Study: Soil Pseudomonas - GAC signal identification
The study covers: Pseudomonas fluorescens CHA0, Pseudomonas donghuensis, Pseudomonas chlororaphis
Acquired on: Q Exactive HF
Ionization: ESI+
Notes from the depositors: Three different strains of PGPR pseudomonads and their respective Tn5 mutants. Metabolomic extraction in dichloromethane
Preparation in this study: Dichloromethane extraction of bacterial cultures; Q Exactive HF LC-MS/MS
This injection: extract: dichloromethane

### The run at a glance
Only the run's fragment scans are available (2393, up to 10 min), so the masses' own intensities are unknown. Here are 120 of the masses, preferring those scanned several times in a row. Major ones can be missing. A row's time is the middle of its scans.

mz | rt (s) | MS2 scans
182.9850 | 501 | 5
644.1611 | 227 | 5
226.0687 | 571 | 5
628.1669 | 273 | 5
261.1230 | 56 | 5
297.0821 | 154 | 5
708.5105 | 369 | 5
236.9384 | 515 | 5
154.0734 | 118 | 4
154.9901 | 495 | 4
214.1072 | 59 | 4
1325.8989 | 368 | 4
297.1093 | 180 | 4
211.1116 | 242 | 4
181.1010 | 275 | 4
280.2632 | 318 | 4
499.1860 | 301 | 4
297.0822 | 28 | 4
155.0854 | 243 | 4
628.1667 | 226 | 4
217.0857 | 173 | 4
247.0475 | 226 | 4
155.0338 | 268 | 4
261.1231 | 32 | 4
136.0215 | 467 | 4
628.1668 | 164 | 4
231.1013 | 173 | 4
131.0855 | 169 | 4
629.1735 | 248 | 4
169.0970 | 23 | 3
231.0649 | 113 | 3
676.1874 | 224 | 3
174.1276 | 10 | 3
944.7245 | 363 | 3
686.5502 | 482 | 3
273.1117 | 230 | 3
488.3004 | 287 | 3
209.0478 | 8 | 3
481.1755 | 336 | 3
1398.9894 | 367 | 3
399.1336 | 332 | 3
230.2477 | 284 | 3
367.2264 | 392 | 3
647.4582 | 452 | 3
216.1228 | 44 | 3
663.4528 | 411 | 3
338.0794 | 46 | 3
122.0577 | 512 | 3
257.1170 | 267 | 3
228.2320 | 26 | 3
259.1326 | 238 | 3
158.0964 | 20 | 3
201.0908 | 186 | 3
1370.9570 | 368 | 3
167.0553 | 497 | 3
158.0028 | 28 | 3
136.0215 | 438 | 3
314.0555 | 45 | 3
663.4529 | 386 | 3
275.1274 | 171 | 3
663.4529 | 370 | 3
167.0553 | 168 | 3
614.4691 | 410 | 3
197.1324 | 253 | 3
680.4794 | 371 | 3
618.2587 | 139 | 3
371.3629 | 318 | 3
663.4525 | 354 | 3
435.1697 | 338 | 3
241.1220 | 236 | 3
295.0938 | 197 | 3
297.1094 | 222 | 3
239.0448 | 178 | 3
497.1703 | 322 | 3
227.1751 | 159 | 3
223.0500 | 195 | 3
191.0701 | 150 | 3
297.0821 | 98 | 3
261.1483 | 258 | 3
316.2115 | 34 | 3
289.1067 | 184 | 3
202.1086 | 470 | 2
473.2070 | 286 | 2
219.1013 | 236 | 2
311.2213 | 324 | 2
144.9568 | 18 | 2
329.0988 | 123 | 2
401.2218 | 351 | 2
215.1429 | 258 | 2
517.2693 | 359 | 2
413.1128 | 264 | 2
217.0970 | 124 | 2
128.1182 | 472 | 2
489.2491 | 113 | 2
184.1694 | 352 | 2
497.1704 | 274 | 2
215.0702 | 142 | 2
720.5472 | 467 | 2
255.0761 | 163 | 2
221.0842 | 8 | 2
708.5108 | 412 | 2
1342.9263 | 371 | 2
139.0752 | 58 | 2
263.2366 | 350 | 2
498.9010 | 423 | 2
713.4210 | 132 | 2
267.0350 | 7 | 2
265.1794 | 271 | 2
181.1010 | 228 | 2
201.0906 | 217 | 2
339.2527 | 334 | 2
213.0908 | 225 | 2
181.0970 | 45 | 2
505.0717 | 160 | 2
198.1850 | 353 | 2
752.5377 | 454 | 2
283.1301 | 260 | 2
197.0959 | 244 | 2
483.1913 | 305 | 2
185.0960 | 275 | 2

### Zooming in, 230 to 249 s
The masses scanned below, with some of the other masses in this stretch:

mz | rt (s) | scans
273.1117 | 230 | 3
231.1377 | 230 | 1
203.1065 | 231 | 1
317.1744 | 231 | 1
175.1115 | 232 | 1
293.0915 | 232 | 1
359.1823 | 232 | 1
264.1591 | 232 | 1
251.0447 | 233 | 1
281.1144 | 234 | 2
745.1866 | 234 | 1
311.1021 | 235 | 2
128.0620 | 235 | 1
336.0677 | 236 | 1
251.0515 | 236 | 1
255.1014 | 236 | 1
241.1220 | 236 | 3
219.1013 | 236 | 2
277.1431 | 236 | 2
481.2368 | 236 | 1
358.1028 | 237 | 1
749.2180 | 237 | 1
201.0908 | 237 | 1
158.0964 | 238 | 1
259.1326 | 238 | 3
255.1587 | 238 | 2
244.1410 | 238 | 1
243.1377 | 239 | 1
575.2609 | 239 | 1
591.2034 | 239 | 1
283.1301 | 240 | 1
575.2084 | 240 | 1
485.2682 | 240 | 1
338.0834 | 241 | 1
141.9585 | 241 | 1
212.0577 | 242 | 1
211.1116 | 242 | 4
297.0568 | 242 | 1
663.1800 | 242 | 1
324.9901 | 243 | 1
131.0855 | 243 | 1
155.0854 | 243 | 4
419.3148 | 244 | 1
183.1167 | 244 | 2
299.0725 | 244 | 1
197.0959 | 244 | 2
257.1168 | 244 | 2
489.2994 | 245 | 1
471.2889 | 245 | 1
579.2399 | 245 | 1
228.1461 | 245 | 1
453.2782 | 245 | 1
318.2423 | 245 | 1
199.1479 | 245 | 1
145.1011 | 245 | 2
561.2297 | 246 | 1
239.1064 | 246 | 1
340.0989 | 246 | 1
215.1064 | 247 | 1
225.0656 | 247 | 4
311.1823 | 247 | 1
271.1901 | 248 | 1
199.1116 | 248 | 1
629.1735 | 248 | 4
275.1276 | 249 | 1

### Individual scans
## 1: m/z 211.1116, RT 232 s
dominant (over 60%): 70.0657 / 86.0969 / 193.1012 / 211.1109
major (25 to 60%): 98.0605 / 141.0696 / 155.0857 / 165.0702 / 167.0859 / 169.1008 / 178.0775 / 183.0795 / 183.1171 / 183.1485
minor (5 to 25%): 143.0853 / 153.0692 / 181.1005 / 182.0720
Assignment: Precursor loses H2O to 193.1012, CO to 183.1171, C2H2O to 169.1008, C2H6O to 165.0702. Small ions: 167.0859 C13H11+, 165.0702 C13H9+, 155.0857 C12H11+, 143.0853 C11H11+, 86.0969 C5H12N+. Commonly read as 86.0969 (leucine or isoleucine immonium), though other structures fit.

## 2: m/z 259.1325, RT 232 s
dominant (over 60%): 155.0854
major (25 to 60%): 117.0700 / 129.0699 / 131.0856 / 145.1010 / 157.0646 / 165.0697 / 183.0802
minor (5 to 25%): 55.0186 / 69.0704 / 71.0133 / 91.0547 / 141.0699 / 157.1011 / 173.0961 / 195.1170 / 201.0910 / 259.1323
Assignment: Composition C16H19O3+; not identified further. Estimated probability 1.00.

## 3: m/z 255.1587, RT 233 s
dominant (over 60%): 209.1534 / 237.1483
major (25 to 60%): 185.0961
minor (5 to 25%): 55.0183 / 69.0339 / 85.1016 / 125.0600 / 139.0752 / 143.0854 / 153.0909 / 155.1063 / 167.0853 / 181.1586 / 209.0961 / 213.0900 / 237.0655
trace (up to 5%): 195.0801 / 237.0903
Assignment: Likely formula C14H22O4 ([M+H]+, ion C14H23O4+). Estimated probability 0.94.

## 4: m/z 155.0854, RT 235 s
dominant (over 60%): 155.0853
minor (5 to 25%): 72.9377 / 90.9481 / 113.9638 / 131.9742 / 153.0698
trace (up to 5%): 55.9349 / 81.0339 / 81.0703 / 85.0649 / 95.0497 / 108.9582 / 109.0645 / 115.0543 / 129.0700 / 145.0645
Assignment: Tentative composition C12H11+. May be an in-source fragment.

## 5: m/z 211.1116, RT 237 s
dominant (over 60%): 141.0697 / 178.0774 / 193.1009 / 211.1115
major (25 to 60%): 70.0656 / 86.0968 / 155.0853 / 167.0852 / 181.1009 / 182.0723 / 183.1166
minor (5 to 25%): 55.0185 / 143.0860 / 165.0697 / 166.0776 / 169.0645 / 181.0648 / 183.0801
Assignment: Precursor loses H2O to 193.1009, CO to 183.1166, CH2O to 181.1009, C3H6 to 169.0645. Small ions: 155.0853 C12H11+, 143.0860 C11H11+, 141.0697 C11H9+, 86.0968 C5H12N+. Commonly read as 86.0968 (leucine or isoleucine immonium), though other structures fit.

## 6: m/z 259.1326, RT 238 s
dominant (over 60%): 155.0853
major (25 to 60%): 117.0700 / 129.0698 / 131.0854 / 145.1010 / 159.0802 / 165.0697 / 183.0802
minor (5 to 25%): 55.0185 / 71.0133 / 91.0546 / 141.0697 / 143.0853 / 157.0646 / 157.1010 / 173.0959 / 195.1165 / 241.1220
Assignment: Fragments: 155.0853 C12H11+, 145.1010 C11H13+, 117.0700 C9H9+. Composition C16H19O3+; not identified further. Estimated probability 1.00.

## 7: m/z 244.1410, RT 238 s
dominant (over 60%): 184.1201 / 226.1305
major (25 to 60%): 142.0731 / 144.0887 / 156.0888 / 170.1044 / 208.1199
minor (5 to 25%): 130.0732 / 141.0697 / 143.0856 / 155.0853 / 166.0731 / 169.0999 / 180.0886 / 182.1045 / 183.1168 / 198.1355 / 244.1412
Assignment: Precursor loses H2O to 226.1305, 2 H2O to 208.1199, CH2O2 to 198.1355, C2H4O2 to 184.1201. Composition C16H19O2+; not identified further. The selected precursor is its M+1 isotope peak.

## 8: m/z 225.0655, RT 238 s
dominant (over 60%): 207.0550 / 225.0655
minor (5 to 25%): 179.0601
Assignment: Composition C13H9N2O2+; not identified further. Estimated probability 1.00. Likely class: Diazanaphthalenes.

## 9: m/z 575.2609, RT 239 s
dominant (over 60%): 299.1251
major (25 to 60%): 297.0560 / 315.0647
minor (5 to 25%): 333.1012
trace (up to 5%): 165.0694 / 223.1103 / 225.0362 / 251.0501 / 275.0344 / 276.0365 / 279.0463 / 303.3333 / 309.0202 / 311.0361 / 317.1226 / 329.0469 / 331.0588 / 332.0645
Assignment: Tentative composition C32H40NaO8+. Estimated probability 0.59.

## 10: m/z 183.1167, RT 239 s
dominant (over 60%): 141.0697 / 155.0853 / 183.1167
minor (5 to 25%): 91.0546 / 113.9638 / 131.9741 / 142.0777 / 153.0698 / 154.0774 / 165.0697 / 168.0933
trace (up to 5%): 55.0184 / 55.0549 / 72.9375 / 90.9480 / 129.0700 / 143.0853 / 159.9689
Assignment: Fragment formulas: 155.0853 C12H11+, 153.0698 C12H9+, 143.0853 C11H11+, 141.0697 C11H9+, 91.0546 C7H7+, 55.0549 C4H7+. Composition C14H15+; not identified further. Estimated probability 1.00.

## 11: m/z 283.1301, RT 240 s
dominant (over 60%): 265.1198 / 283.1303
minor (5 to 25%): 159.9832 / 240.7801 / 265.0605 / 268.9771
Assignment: Precursor loses H2O to 265.1198. Candidate ion formulas, none certain: C11H24O6P+, score 0.77; C16H20NaO3+, score 0.12. Top candidate: [M+H]+ of C11H23O6P.

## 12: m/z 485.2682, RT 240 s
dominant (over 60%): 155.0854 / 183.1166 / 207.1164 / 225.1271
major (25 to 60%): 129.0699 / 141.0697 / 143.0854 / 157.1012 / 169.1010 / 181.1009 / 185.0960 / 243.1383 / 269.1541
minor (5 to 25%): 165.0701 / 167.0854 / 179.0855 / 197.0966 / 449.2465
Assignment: Fragment formulas: 225.1271 C16H17O+, 207.1164 C16H15+, 183.1166 C14H15+, 155.0854 C12H11+. Tentative composition C32H37O4+. Estimated probability 0.64.

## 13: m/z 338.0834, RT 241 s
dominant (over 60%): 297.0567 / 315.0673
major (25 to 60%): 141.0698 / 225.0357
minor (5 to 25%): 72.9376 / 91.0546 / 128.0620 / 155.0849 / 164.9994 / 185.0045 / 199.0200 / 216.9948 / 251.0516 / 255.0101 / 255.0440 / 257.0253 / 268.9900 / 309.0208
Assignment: Small ions: 141.0698 C11H9+, 91.0546 C7H7+. Commonly read as 91.0546 (benzyl or tropylium), though other structures fit.

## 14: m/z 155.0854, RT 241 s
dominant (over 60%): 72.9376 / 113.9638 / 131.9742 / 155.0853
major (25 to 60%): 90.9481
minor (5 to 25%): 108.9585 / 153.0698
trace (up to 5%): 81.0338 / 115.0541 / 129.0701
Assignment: Tentative composition C12H11+. May be an in-source fragment. Some main peaks are unassigned, so the spectrum may be mixed.

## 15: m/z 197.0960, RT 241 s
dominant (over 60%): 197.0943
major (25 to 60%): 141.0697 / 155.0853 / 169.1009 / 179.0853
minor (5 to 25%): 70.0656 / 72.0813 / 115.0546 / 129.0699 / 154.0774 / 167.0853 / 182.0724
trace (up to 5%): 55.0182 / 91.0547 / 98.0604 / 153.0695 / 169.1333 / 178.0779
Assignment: Precursor loses H2O to 179.0853, CO to 169.1009, CH2O to 167.0853, C2H2O to 155.0853. Small ions: 169.1009 C13H13+, 155.0853 C12H11+, 141.0697 C11H9+, 115.0546 C9H7+, 72.0813 C4H10N+.

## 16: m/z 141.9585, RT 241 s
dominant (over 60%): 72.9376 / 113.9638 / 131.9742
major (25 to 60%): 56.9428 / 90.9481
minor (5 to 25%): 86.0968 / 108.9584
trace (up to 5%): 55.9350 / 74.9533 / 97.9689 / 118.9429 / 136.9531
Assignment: Reads as inorganic or metal-containing ion. Estimated probability 0.80.

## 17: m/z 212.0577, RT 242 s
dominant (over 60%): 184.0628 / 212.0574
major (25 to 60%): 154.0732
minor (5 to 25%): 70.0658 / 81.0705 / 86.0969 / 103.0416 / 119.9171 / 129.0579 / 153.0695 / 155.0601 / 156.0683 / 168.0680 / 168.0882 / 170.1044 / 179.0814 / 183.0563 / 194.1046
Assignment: Precursor loses CO to 184.0628, CO2 to 168.0680. Small ions: 86.0969 C5H12N+.

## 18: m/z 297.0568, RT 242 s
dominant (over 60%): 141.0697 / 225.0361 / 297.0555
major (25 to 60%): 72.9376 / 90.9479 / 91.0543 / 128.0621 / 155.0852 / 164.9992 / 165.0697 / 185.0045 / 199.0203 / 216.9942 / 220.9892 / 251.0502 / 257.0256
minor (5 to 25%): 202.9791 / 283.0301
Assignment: Small ions: 141.0697 C11H9+, 91.0543 C7H7+. Commonly read as 91.0543 (benzyl or tropylium), though other structures fit.

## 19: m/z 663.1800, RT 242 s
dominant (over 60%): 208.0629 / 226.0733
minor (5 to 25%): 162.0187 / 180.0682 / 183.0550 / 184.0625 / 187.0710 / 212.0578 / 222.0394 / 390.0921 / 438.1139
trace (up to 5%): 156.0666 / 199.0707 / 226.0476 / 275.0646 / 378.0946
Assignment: Formula C26H27FN8O12 ([M+H]+), rings plus double bonds: 17. No structure assigned.

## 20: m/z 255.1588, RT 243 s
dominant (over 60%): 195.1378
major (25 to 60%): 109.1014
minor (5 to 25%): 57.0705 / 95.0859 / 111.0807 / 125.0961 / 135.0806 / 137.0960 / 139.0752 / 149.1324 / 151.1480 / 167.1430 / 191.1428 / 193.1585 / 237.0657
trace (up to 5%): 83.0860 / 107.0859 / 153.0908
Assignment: Assigned ions: 195.1378 C12H19O2+, 109.1014 C8H13+. Likely formula C14H22O4 ([M+H]+, ion C14H23O4+). Estimated probability 0.91.

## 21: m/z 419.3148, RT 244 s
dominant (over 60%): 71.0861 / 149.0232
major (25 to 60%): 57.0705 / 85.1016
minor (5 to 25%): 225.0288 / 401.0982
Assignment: Fragments: 149.0232 C8H5O3+, 85.1016 C6H13+, 71.0861 C5H11+, 57.0705 C4H9+. Likely formula C26H42O4 ([M+H]+, ion C26H43O4+). Estimated probability 0.98.

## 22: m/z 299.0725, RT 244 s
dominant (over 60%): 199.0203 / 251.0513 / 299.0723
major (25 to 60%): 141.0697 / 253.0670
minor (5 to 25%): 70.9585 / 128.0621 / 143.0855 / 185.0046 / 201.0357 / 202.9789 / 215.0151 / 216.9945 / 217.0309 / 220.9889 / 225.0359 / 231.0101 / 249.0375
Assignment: Likely iron adduct ion: FeC16H19O2+. Estimated probability 0.83.

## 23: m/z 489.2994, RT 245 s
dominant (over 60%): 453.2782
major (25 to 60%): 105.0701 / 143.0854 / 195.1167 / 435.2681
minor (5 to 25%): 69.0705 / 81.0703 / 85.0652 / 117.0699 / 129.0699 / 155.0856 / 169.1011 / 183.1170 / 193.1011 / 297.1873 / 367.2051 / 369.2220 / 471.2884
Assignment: Tentative composition C32H41O4+. Estimated probability 0.77.

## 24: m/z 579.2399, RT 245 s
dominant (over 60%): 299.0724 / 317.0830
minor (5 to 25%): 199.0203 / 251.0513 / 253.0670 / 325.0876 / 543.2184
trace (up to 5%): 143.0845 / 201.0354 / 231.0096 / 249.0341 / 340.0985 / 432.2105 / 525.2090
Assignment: Candidate ion formulas, none certain: C24H39N2O14+, score 0.31.

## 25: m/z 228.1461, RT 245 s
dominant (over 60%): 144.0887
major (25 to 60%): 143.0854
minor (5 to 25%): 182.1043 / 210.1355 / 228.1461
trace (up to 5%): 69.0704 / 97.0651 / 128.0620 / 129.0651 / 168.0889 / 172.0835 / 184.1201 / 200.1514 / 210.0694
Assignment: Precursor loses H2O to 210.1355.

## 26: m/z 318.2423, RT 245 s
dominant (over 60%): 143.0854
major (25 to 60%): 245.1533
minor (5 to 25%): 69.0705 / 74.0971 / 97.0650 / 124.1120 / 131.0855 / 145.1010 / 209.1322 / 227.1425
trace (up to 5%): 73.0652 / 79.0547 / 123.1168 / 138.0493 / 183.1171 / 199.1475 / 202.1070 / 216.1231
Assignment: Assigned ions: 245.1533 C16H21O2+, 143.0854 C11H11+. Composition C20H32NO2+; not identified further. Estimated probability 0.97.

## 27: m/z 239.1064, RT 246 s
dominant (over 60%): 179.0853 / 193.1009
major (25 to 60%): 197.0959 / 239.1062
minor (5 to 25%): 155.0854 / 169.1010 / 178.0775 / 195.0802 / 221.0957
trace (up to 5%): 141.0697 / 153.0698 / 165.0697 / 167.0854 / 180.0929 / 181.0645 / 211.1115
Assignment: Fragment formulas: 221.0957 C16H13O+, 197.0959 C14H13O+, 193.1009 C15H13+, 179.0853 C14H11+. Composition C16H15O2+; not identified further. Estimated probability 0.99.

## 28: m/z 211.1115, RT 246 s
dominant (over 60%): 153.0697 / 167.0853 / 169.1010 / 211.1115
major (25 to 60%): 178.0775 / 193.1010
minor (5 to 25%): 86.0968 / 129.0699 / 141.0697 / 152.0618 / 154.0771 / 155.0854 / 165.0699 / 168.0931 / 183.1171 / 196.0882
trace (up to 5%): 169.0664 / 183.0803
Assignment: Fragment formulas: 169.1010 C13H13+, 167.0853 C13H11+, 153.0697 C12H9+. Composition C15H15O+; not identified further. Estimated probability 1.00.

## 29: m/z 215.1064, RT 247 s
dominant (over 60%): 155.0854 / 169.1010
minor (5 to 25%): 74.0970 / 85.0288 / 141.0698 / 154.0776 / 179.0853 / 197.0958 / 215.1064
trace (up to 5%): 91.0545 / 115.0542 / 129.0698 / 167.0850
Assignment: Likely formula C14H14O2 ([M+H]+, ion C14H15O2+). Estimated probability 0.75.

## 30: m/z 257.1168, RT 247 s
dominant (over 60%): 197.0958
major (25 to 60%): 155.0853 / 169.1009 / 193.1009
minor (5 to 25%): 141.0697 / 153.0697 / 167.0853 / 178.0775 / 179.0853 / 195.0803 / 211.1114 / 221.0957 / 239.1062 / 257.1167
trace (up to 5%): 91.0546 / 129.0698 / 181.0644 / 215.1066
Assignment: Composition C16H17O3+; not identified further. Estimated probability 1.00.

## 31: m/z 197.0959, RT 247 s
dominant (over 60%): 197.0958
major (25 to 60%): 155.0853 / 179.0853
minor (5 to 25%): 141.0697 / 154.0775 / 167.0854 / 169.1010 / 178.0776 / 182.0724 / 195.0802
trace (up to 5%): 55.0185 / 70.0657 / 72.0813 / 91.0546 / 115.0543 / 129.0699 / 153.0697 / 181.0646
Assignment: Appears at about the same time as scan 29, and the two masses fit one molecule, C14H14O2, as [M+H]+ there and [M+H-H2O]+ here. That would make the ion C14H13O+.

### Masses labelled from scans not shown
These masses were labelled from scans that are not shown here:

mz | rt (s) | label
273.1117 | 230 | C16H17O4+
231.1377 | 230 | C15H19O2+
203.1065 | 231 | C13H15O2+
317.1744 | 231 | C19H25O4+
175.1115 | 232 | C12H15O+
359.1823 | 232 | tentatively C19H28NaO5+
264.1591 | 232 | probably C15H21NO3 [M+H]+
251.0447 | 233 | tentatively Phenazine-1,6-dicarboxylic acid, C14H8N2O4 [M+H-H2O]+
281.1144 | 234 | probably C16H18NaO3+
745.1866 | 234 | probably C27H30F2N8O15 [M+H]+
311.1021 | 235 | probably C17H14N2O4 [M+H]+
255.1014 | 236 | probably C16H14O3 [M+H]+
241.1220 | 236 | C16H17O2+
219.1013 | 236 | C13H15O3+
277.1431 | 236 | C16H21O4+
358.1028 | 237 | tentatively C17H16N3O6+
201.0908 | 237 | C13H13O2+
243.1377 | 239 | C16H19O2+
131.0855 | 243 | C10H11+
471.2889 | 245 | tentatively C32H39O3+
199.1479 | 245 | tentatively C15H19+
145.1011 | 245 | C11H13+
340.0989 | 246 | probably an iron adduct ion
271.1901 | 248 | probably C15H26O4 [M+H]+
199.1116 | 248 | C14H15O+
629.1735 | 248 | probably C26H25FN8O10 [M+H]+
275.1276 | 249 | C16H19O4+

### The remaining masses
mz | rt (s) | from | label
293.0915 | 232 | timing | probably [M+H-H2O]+ of the molecule that gives 311.1021 (C17H14N2O4)
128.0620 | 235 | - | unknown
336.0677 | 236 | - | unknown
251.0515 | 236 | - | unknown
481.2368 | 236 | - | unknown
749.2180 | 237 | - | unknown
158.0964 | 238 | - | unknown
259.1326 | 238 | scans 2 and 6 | C16H19O3+
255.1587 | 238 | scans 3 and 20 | probably C14H22O4 [M+H]+
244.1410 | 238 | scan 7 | perhaps an isotope peak of C16H19O2+
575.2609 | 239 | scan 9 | tentatively C32H40NaO8+
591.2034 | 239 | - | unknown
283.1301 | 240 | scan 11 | unknown
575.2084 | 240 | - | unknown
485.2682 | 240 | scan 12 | tentatively C32H37O4+
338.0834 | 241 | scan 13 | unknown
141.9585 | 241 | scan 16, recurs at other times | probably an inorganic or metal-containing ion (perhaps background, or a peak's tail)
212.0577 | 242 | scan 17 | unknown
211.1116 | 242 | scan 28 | C15H15O+
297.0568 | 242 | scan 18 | unknown
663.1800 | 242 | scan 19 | probably C26H27FN8O12 [M+H]+
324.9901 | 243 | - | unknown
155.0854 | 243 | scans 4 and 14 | tentatively C12H11+
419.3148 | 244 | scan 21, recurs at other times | probably C26H42O4 [M+H]+ (perhaps background, or a peak's tail)
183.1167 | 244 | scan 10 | C14H15+
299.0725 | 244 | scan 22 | probably an iron adduct ion
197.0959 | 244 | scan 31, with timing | probably [M+H-H2O]+ of the molecule that gives 215.1064 (C14H14O2)
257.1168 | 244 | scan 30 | C16H17O3+
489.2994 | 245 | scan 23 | tentatively C32H41O4+
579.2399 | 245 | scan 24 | unknown
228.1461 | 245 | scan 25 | unknown
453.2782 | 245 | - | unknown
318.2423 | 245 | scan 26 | C20H32NO2+
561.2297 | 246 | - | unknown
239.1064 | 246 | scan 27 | C16H15O2+
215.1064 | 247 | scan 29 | probably C14H14O2 [M+H]+
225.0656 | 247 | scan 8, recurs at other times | C13H9N2O2+ (perhaps background, or a peak's tail)
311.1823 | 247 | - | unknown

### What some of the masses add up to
- At 235 s, 2 masses probably come from one molecule, C17H14N2O4: 311.1021 [M+H]+ and 293.0915 [M+H-H2O]+.
- At 247 s, 2 masses probably come from one molecule, C14H14O2: 215.1064 [M+H]+ and 197.0959 [M+H-H2O]+.